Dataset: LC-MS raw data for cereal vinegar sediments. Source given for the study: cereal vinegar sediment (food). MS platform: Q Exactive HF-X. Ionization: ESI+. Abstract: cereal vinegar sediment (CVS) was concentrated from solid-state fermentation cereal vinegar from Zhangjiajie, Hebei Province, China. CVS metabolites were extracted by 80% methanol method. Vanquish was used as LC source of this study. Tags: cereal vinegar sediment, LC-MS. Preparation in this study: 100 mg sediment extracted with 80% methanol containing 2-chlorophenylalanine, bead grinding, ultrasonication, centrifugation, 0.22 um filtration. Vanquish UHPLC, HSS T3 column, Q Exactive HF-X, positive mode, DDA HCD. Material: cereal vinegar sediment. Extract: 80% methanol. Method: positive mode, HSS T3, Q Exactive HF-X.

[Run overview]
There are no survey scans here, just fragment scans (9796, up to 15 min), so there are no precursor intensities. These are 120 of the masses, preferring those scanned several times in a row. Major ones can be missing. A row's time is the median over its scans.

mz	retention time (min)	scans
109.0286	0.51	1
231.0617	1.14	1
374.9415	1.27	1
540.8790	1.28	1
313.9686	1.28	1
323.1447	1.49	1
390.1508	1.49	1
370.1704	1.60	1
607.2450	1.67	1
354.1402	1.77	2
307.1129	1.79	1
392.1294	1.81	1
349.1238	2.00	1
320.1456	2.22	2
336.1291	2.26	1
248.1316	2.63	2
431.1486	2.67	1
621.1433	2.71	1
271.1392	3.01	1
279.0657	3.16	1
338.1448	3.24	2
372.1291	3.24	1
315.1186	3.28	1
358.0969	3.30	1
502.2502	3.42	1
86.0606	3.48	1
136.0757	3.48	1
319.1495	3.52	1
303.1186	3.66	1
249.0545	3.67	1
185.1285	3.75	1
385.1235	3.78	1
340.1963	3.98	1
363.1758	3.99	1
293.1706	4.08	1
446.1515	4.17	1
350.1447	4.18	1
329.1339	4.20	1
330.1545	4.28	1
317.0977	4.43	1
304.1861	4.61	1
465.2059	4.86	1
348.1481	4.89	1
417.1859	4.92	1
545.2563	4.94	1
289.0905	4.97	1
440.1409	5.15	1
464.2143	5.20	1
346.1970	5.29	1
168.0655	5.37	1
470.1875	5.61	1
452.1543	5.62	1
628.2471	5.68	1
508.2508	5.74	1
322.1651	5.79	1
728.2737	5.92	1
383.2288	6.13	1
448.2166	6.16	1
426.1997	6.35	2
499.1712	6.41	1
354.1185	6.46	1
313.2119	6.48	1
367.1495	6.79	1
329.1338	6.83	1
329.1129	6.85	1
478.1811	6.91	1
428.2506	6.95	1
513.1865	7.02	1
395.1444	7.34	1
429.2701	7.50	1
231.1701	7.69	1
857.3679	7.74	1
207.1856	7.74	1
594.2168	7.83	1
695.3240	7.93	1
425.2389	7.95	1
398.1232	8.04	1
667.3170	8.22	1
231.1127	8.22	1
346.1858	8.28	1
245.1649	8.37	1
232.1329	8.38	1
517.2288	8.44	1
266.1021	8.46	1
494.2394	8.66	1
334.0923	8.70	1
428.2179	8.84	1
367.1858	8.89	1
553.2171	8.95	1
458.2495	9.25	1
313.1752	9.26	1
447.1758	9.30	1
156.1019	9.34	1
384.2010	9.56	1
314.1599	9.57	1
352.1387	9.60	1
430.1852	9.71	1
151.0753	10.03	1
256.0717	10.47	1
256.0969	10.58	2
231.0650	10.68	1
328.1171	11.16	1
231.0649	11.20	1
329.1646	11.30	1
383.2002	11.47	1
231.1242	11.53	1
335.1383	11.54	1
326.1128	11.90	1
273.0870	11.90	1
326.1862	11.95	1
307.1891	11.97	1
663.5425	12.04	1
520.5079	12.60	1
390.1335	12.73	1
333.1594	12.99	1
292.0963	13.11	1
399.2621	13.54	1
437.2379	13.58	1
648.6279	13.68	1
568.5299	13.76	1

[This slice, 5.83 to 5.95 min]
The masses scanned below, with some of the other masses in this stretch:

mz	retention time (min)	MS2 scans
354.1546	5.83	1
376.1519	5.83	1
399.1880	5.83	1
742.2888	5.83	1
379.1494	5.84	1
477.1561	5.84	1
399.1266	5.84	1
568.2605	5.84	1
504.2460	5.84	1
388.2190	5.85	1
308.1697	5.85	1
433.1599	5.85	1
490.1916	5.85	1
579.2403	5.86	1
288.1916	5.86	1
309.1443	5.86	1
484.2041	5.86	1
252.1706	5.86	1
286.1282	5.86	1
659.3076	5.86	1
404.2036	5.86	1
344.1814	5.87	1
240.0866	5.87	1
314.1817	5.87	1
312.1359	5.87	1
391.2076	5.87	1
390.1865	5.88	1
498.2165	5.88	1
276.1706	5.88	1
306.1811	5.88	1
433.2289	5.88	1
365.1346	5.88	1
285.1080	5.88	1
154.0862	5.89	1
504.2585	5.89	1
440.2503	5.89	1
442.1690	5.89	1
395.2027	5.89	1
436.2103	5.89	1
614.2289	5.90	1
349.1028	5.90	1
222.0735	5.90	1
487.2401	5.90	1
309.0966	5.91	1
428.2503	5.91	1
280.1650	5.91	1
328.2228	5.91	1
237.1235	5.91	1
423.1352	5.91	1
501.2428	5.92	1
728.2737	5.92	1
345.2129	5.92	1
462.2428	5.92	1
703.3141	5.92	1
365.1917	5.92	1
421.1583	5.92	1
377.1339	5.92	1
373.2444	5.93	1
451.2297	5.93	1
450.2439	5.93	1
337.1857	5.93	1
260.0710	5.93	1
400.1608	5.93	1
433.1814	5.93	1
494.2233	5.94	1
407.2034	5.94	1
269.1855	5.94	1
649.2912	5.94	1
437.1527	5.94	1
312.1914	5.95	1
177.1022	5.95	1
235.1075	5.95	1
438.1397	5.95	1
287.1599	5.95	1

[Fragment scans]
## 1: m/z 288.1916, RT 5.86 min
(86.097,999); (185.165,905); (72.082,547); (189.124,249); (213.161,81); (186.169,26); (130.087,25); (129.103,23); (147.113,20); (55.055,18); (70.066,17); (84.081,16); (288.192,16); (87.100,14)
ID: Ion C13H26N3O4+, likely [M+H]+ of C13H25N3O4; structure open. Confidence 0.98. Likely class: Polypeptides.
Ranked candidates for C13H25N3O4 [M+H]+:
Ile-Val-Gly, CCC(C)C(N)C(=O)NC(C(=O)NCC(=O)O)C(C)C, p=43%
Val-Ile-Gly, CCC(C)C(NC(=O)C(N)C(C)C)C(=O)NCC(=O)O, p=4%
none of these, p=53%
Peak assignments:
m/z 288.192 C13H26N3O4+ (precursor)
m/z 213.161 C11H21N2O2+
m/z 189.124 C8H17N2O3+
m/z 185.165 C10H21N2O+
m/z 86.097 C5H12N+
m/z 72.082 C4H10N+

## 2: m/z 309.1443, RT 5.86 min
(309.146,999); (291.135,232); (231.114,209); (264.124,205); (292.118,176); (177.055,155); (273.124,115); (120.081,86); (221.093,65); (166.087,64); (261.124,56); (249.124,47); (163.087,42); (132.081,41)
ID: Ion formula C15H21N2O5+; adduct and structure open. Confidence 0.98.
Peak assignments:
m/z 309.146 C15H21N2O5+ (precursor)
m/z 292.118 C15H18NO5+
m/z 291.135 C15H19N2O4+
m/z 273.124 C15H17N2O3+
m/z 264.124 C14H18NO4+
m/z 261.124 C14H17N2O3+
m/z 249.124 C13H17N2O3+
m/z 231.114 C13H15N2O2+
m/z 221.093 C11H13N2O3+
m/z 177.055 C10H9O3+
m/z 166.087 C9H12NO2+
m/z 163.087 C9H11N2O+
m/z 132.081 C9H10N+
m/z 120.081 C8H10N+

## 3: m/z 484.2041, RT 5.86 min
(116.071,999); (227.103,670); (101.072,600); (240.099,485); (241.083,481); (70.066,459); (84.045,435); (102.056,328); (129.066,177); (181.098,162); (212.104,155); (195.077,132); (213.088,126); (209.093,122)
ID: Ion C20H30N5O9+, likely [M+H]+ of C20H29N5O9; structure open. Confidence 0.88.
Ranked candidates for C20H29N5O9 [M+H]+:
NC(=O)CCC(NC(=O)C(CCC(=O)O)NC(=O)C1CCC(=O)N1)C(=O)N1CCCC1C(=O)O (in silico), p=12%
none of these, p=88%
Peak assignments:
m/z 241.083 C10H13N2O5+
m/z 240.099 C10H14N3O4+
m/z 227.103 C10H15N2O4+
m/z 213.088 C9H13N2O4+
m/z 212.104 C9H14N3O3+
m/z 209.093 C10H13N2O3+
m/z 195.077 C9H11N2O3+
m/z 181.098 C9H13N2O2+
m/z 129.066 C5H9N2O2+
m/z 116.071 C5H10NO2+
m/z 102.056 C4H8NO2+
m/z 101.072 C4H9N2O+
m/z 84.045 C4H6NO+
m/z 70.066 C4H8N+

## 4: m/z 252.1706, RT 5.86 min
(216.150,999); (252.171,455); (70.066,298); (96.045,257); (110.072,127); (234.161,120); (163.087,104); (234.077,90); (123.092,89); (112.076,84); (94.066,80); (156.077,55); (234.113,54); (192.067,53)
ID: Best formula C13H21N3O2 as [M+H]+; not identified further.
Peak assignments:
m/z 252.171 C13H22N3O2+ (precursor)
m/z 234.161 C13H20N3O+
m/z 216.150 C13H18N3+
m/z 163.087 C9H11N2O+
m/z 156.077 C6H10N3O2+
m/z 123.092 C7H11N2+
m/z 112.076 C6H10NO+
m/z 110.072 C5H8N3+
m/z 96.045 C5H6NO+
m/z 94.066 C6H8N+
m/z 70.066 C4H8N+

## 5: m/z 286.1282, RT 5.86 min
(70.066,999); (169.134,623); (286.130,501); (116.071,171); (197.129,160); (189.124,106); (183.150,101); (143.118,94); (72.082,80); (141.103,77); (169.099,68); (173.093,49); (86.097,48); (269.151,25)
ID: Tentative composition C13H20NO6+. This spectrum alone may not be enough to confirm it. Confidence 0.60.
Peak assignments:
m/z 286.130 C13H20NO6+ (precursor)
m/z 116.071 C5H10NO2+
m/z 86.097 C5H12N+
m/z 72.082 C4H10N+
m/z 70.066 C4H8N+

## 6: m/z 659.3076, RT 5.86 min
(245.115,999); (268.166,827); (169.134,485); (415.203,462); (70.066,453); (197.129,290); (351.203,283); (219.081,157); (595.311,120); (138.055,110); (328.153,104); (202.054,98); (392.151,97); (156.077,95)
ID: Small ions: 169.134 C9H17N2O+, 156.077 C6H10N3O2+, 138.055 C7H8NO2+, 70.066 C4H8N+. Commonly read as 70.066 (proline immonium), though other structures fit. Candidate ion formulas, none certain: C37H47N4O3S2+ 0.20.

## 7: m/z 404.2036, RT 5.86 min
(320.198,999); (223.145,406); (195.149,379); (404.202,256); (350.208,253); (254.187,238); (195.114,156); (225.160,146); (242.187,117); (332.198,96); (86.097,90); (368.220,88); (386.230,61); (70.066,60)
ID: Small ions: 86.097 C5H12N+, 70.066 C4H8N+.

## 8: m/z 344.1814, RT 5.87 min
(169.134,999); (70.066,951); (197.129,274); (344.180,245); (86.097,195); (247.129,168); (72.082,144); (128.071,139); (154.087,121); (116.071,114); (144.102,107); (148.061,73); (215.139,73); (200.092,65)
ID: [M+H]+ of C15H25N3O6; a weak lead is Pro-Val-Glu, CC(C)C(NC(=O)C1CCCN1)C(=O)NC(CCC(=O)O)C(=O)O or something close to it. Confidence 0.51.
Peak assignments:
m/z 344.180 C15H26N3O6+ (precursor)
m/z 247.129 C10H19N2O5+
m/z 215.139 C10H19N2O3+
m/z 200.092 C9H14NO4+
m/z 197.129 C10H17N2O2+
m/z 169.134 C9H17N2O+
m/z 154.087 C8H12NO2+
m/z 148.061 C5H10NO4+
m/z 144.102 C7H14NO2+
m/z 128.071 C6H10NO2+
m/z 116.071 C5H10NO2+
m/z 86.097 C5H12N+
m/z 72.082 C4H10N+
m/z 70.066 C4H8N+

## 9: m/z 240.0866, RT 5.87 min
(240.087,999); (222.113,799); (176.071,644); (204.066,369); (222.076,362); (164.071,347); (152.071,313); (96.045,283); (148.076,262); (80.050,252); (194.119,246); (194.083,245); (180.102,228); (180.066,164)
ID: Tentative composition C11H14NO5+. Confidence 0.84.
Peak assignments:
m/z 240.087 C11H14NO5+ (precursor)
m/z 222.076 C11H12NO4+
m/z 204.066 C11H10NO3+
m/z 194.083 C10H12NO3+
m/z 180.066 C9H10NO3+
m/z 176.071 C10H10NO2+
m/z 164.071 C9H10NO2+
m/z 152.071 C8H10NO2+
m/z 148.076 C9H10NO+
m/z 96.045 C5H6NO+
m/z 80.050 C5H6N+

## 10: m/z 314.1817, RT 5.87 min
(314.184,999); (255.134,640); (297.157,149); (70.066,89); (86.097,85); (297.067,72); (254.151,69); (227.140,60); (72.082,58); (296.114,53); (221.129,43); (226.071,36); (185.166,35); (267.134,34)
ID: Tentative composition C13H24N5O4+. Confidence 0.82.
Peak assignments:
m/z 314.184 C13H24N5O4+ (precursor)
m/z 297.157 C13H21N4O4+
m/z 255.134 C12H19N2O4+
m/z 254.151 C12H20N3O3+
m/z 227.140 C11H19N2O3+
m/z 221.129 C12H17N2O2+
m/z 185.166 C10H21N2O+
m/z 86.097 C5H12N+
m/z 72.082 C4H10N+
m/z 70.066 C4H8N+

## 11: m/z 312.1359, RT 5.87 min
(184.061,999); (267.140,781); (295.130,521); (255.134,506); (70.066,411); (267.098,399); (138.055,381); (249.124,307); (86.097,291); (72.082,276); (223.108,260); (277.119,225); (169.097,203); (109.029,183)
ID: Small ions: 138.055 C7H8NO2+, 109.029 C6H5O2+, 86.097 C5H12N+, 72.082 C4H10N+, 70.066 C4H8N+. Commonly read as 86.097 (leucine or isoleucine immonium), 70.066 (proline immonium), though other structures fit.

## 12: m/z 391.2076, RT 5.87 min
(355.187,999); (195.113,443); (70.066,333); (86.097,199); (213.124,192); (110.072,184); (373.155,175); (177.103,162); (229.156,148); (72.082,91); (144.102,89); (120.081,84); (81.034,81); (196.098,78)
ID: Ion C17H31N2O8+, likely [M+H]+ of C17H30N2O8; structure open. Confidence 0.95. Likely class: Carboxylic acids and derivatives.
Peak assignments:
m/z 355.187 C17H27N2O6+
m/z 229.156 C11H21N2O3+
m/z 213.124 C10H17N2O3+
m/z 196.098 C10H14NO3+
m/z 195.113 C10H15N2O2+
m/z 177.103 C10H13N2O+
m/z 144.102 C7H14NO2+
m/z 120.081 C8H10N+
m/z 86.097 C5H12N+
m/z 81.034 C5H5O+
m/z 72.082 C4H10N+
m/z 70.066 C4H8N+

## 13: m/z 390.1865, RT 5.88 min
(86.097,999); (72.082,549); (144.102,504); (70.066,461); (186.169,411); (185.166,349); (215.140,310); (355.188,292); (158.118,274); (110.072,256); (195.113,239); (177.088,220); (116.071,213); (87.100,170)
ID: Ion C16H28N3O8+, likely [M+H]+ of C16H27N3O8; structure open. Confidence 0.96.
Peak assignments:
m/z 215.140 C10H19N2O3+
m/z 195.113 C10H15N2O2+
m/z 185.166 C10H21N2O+
m/z 177.088 C6H13N2O4+
m/z 158.118 C8H16NO2+
m/z 144.102 C7H14NO2+
m/z 116.071 C5H10NO2+
m/z 110.072 C5H8N3+
m/z 86.097 C5H12N+
m/z 72.082 C4H10N+
m/z 70.066 C4H8N+

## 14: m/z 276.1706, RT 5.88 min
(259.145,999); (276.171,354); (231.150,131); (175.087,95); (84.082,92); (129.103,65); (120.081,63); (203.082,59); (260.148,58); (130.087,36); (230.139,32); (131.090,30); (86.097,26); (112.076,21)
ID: Ion C15H22N3O2+, likely [M+H]+ of C15H21N3O2; structure open. Confidence 0.70. Likely class: Carboxylic acids and derivatives.
Ranked candidates for C15H21N3O2 [M+H]+:
3-(4-aminobutyl)-6-benzylpiperazine-2,5-dione, NCCCCC1NC(=O)C(Cc2ccccc2)NC1=O, p=39%
none of these, p=61%
Peak assignments:
m/z 276.171 C15H22N3O2+ (precursor)
m/z 259.145 C15H19N2O2+
m/z 231.150 C14H19N2O+
m/z 203.082 C11H11N2O2+
m/z 175.087 C10H11N2O+
m/z 129.103 C6H13N2O+
m/z 120.081 C8H10N+
m/z 84.082 C5H10N+

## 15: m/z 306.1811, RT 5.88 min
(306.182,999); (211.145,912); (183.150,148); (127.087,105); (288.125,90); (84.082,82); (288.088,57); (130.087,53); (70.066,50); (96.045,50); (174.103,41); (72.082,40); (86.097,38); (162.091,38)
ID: Ion formula C16H24N3O3+; adduct and structure open. May be an in-source fragment. Confidence 0.95.
Peak assignments:
m/z 306.182 C16H24N3O3+ (precursor)
m/z 211.145 C11H19N2O2+
m/z 183.150 C10H19N2O+
m/z 174.103 C10H12N3+
m/z 162.091 C10H12NO+
m/z 130.087 C6H12NO2+
m/z 127.087 C6H11N2O+
m/z 96.045 C5H6NO+
m/z 86.097 C5H12N+
m/z 84.082 C5H10N+
m/z 72.082 C4H10N+
m/z 70.066 C4H8N+

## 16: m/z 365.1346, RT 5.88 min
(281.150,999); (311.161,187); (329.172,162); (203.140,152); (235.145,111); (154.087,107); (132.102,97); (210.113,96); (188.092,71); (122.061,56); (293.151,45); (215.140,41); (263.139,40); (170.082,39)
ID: Tentative composition C20H22NaO5+. This spectrum alone may not be enough to confirm it.

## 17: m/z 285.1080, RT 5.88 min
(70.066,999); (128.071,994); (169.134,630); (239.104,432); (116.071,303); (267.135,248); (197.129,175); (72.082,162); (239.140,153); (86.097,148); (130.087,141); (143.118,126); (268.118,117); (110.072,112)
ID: Ion C12H17N2O6+, likely [M+H]+ of C12H16N2O6; structure open. Confidence 0.97.
Peak assignments:
m/z 239.104 C11H15N2O4+
m/z 197.129 C10H17N2O2+
m/z 169.134 C9H17N2O+
m/z 130.087 C6H12NO2+
m/z 128.071 C6H10NO2+
m/z 116.071 C5H10NO2+
m/z 86.097 C5H12N+
m/z 72.082 C4H10N+
m/z 70.066 C4H8N+

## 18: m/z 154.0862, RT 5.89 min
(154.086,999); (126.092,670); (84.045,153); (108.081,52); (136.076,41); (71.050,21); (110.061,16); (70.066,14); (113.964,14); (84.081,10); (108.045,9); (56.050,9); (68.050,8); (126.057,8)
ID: Ion formula C8H12NO2+; adduct and structure open. Confidence 1.00.
Peak assignments:
m/z 154.086 C8H12NO2+ (precursor)
m/z 136.076 C8H10NO+
m/z 126.092 C7H12NO+
m/z 108.081 C7H10N+
m/z 84.045 C4H6NO+

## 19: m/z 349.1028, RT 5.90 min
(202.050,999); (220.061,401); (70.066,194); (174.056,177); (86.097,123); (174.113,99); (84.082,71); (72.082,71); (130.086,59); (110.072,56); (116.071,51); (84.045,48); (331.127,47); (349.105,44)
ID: Ion C16H17N2O7+, likely [M+H]+ of C16H16N2O7; structure open. Confidence 0.98. Likely class: Carboxylic acids and derivatives.
Peak assignments:
m/z 349.105 C16H17N2O7+ (precursor)
m/z 220.061 C11H10NO4+
m/z 202.050 C11H8NO3+
m/z 174.056 C10H8NO2+
m/z 130.086 C6H12NO2+
m/z 116.071 C5H10NO2+
m/z 84.082 C5H10N+
m/z 84.045 C4H6NO+
m/z 72.082 C4H10N+
m/z 70.066 C4H8N+

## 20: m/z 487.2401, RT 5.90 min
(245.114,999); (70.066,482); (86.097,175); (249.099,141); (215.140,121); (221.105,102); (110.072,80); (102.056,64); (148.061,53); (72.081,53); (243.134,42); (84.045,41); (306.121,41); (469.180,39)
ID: Ion C21H35N4O9+, likely [M+H]+ of C21H34N4O9; structure open. Confidence 0.95. Likely class: Polypeptides.
Ranked candidates for C21H34N4O9 [M+H]+:
CC(C)CC(N)C(=O)NC(CCC(=O)O)C(=O)N1CCCC1C(=O)NC(CCC(=O)O)C(=O)O (in silico), p=7%
CCC(C)C(N)C(=O)NC(CCC(=O)O)C(=O)N1CCCC1C(=O)NC(CCC(=O)O)C(=O)O (in silico), p=5%
none of these, p=88%
Peak assignments:
m/z 245.114 C10H17N2O5+
m/z 243.134 C11H19N2O4+
m/z 221.105 C10H13N4O2+
m/z 215.140 C10H19N2O3+
m/z 148.061 C5H10NO4+
m/z 110.072 C5H8N3+
m/z 102.056 C4H8NO2+
m/z 86.097 C5H12N+
m/z 84.045 C4H6NO+
m/z 72.081 C4H10N+
m/z 70.066 C4H8N+

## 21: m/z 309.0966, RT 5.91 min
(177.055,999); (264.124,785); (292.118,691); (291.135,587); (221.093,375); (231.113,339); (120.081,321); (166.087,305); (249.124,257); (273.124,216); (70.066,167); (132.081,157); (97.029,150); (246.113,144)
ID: Precursor loses C5H8O4 to 177.055. Small ions: 132.081 C9H10N+, 120.081 C8H10N+, 97.029 C5H5O2+, 70.066 C4H8N+. Commonly read as 120.081 (phenylalanine immonium), 70.066 (proline immonium), though other structures fit.

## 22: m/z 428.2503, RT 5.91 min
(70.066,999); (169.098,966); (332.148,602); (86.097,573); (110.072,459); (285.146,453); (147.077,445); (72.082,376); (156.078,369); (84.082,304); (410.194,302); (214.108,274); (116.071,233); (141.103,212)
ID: Ion C19H34N5O6+, likely [M+H]+ of C19H33N5O6; structure open. Confidence 0.80.
Peak assignments:
m/z 285.146 C13H21N2O5+
m/z 214.108 C10H16NO4+
m/z 169.098 C8H13N2O2+
m/z 156.078 C6H10N3O2+
m/z 147.077 C5H11N2O3+
m/z 141.103 C7H13N2O+
m/z 116.071 C5H10NO2+
m/z 110.072 C5H8N3+
m/z 86.097 C5H12N+
m/z 84.082 C5H10N+
m/z 72.082 C4H10N+
m/z 70.066 C4H8N+

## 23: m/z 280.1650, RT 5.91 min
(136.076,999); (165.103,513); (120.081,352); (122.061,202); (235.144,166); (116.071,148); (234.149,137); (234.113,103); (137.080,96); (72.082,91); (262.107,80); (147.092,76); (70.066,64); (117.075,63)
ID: Ion C14H22N3O3+, likely [M+H]+ of C14H21N3O3; structure open. Confidence 0.76.
Peak assignments:
m/z 235.144 C13H19N2O2+
m/z 234.113 C13H16NO3+
m/z 165.103 C9H13N2O+
m/z 147.092 C9H11N2+
m/z 136.076 C8H10NO+
m/z 122.061 C7H8NO+
m/z 120.081 C8H10N+
m/z 116.071 C5H10NO2+
m/z 72.082 C4H10N+
m/z 70.066 C4H8N+

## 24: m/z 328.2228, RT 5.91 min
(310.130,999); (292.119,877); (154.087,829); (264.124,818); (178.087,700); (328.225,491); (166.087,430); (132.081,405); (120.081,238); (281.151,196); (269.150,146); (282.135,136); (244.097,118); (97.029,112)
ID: Tentative composition C16H30N3O4+. This spectrum alone may not be enough to confirm it.

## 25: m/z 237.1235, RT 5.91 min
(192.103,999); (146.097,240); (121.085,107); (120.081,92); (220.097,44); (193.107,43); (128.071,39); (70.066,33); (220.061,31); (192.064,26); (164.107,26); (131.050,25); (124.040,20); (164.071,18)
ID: Ion C12H17N2O3+, likely [M+H]+ of C12H16N2O3; structure open. Confidence 0.83. Likely class: Carboxylic acids and derivatives.
Ranked candidates for C12H16N2O3 [M+H]+:
CC(NC(Cc1ccccc1)C(N)=O)C(=O)O, p=22%
CC(NC(Cc1ccccc1)C(=O)O)C(N)=O (in silico), p=12%
none of these, p=66%
Peak assignments:
m/z 220.097 C12H14NO3+
m/z 192.103 C11H14NO2+
m/z 146.097 C10H12N+
m/z 120.081 C8H10N+

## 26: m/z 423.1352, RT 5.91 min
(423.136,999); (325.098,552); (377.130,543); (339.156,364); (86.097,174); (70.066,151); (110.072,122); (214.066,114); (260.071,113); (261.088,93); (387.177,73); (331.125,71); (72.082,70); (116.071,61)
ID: Small ions: 116.071 C5H10NO2+, 110.072 C5H8N3+, 86.097 C5H12N+, 72.082 C4H10N+, 70.066 C4H8N+. Commonly read as 110.072 (histidine immonium), 86.097 (leucine or isoleucine immonium), 70.066 (proline immonium), though other structures fit.

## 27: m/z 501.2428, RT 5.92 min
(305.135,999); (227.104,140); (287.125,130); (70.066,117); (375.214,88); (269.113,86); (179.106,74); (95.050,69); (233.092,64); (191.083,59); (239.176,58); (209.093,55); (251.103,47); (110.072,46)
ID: Small ions: 95.050 C6H7O+, 70.066 C4H8N+.

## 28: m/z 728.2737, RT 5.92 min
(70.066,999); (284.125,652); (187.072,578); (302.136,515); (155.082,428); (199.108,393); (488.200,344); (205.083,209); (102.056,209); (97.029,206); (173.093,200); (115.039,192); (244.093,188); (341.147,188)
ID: Small ions: 173.093 C7H13N2O3+, 155.082 C7H11N2O2+, 115.039 C5H7O3+, 102.056 C4H8NO2+, 97.029 C5H5O2+, 70.066 C4H8N+. Commonly read as 70.066 (proline immonium), though other structures fit.

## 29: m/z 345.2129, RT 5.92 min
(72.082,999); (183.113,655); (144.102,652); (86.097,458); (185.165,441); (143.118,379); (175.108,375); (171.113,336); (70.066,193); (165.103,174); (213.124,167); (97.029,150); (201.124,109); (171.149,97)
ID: Ion C15H29N4O5+, likely [M+H]+ of C15H28N4O5; structure open. Confidence 0.99. Likely class: Polypeptides.
Peak assignments:
m/z 213.124 C10H17N2O3+
m/z 201.124 C9H17N2O3+
m/z 185.165 C10H21N2O+
m/z 183.113 C9H15N2O2+
m/z 175.108 C7H15N2O3+
m/z 171.149 C9H19N2O+
m/z 171.113 C8H15N2O2+
m/z 165.103 C9H13N2O+
m/z 144.102 C7H14NO2+
m/z 143.118 C7H15N2O+
m/z 97.029 C5H5O2+
m/z 86.097 C5H12N+
m/z 72.082 C4H10N+
m/z 70.066 C4H8N+

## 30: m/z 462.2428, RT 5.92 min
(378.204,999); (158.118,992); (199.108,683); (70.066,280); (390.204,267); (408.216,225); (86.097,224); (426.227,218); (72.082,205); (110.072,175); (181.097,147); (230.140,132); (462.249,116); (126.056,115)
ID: Small ions: 158.118 C8H16NO2+, 126.056 C6H8NO2+, 110.072 C5H8N3+, 86.097 C5H12N+, 72.082 C4H10N+, 70.066 C4H8N+. Commonly read as 110.072 (histidine immonium), 86.097 (leucine or isoleucine immonium), 70.066 (proline immonium), though other structures fit.

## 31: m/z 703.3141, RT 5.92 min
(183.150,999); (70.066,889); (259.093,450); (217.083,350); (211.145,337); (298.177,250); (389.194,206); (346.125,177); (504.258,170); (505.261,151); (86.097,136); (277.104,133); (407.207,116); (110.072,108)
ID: Candidate ion formulas, none certain: C38H44FN4O8+ 0.84. If right, neutral C38H43FN4O8, [M+H]+. Under C38H44FN4O8+: assigned ions: 504.258 C31H35FNO4+, 298.177 C14H24N3O4+, 217.083 C8H13N2O5+, 211.145 C11H19N2O2+, 183.150 C10H19N2O+, 110.072 C5H8N3+, 86.097 C5H12N+, 70.066 C4H8N+.

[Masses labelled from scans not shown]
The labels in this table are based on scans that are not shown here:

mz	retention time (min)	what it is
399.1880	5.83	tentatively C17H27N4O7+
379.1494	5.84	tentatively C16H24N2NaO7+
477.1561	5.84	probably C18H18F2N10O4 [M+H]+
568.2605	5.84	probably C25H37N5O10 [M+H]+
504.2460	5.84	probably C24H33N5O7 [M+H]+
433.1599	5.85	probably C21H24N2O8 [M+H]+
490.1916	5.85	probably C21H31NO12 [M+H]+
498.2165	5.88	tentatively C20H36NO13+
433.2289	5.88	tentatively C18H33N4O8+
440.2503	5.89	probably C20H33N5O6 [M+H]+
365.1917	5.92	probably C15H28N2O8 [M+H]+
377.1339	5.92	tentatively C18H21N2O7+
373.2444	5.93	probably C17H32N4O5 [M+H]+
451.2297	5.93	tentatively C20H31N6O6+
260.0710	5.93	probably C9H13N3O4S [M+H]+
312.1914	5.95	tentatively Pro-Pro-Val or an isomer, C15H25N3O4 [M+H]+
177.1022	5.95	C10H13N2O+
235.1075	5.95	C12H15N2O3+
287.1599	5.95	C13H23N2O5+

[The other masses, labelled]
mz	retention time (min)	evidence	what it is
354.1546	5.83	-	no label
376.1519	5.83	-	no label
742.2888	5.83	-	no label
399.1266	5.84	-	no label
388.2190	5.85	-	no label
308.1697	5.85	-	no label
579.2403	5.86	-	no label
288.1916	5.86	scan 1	probably C13H25N3O4 [M+H]+
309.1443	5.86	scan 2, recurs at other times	C15H21N2O5+ (perhaps background, or a peak's tail)
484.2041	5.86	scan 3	probably C20H29N5O9 [M+H]+
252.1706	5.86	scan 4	probably C13H21N3O2 [M+H]+
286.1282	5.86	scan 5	tentatively C13H20NO6+
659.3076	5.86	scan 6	no label
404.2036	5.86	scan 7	no label
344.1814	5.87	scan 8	tentatively Pro-Val-Glu or an isomer, C15H25N3O6 [M+H]+
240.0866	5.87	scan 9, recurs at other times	tentatively C11H14NO5+ (perhaps background, or a peak's tail)
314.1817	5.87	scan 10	tentatively C13H24N5O4+
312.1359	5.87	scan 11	no label
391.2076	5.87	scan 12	probably C17H30N2O8 [M+H]+
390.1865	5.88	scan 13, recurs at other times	probably C16H27N3O8 [M+H]+ (perhaps background, or a peak's tail)
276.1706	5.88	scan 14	probably C15H21N3O2 [M+H]+
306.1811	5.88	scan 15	probably C16H24N3O3+
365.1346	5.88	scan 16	tentatively C20H22NaO5+
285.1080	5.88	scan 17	probably C12H16N2O6 [M+H]+
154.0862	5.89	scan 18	C8H12NO2+
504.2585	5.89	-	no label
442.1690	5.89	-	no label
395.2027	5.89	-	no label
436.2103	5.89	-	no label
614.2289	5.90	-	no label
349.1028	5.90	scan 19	probably C16H16N2O7 [M+H]+
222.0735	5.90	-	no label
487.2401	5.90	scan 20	probably C21H34N4O9 [M+H]+
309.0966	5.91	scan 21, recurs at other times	no label (perhaps background, or a peak's tail)
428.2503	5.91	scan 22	probably C19H33N5O6 [M+H]+
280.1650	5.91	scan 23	probably C14H21N3O3 [M+H]+
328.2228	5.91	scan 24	tentatively C16H30N3O4+
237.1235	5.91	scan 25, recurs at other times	probably C12H16N2O3 [M+H]+ (perhaps background, or a peak's tail)
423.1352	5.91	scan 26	no label
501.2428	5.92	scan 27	no label
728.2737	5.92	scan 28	no label
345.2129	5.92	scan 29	probably C15H28N4O5 [M+H]+
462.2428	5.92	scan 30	no label
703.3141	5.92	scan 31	no label
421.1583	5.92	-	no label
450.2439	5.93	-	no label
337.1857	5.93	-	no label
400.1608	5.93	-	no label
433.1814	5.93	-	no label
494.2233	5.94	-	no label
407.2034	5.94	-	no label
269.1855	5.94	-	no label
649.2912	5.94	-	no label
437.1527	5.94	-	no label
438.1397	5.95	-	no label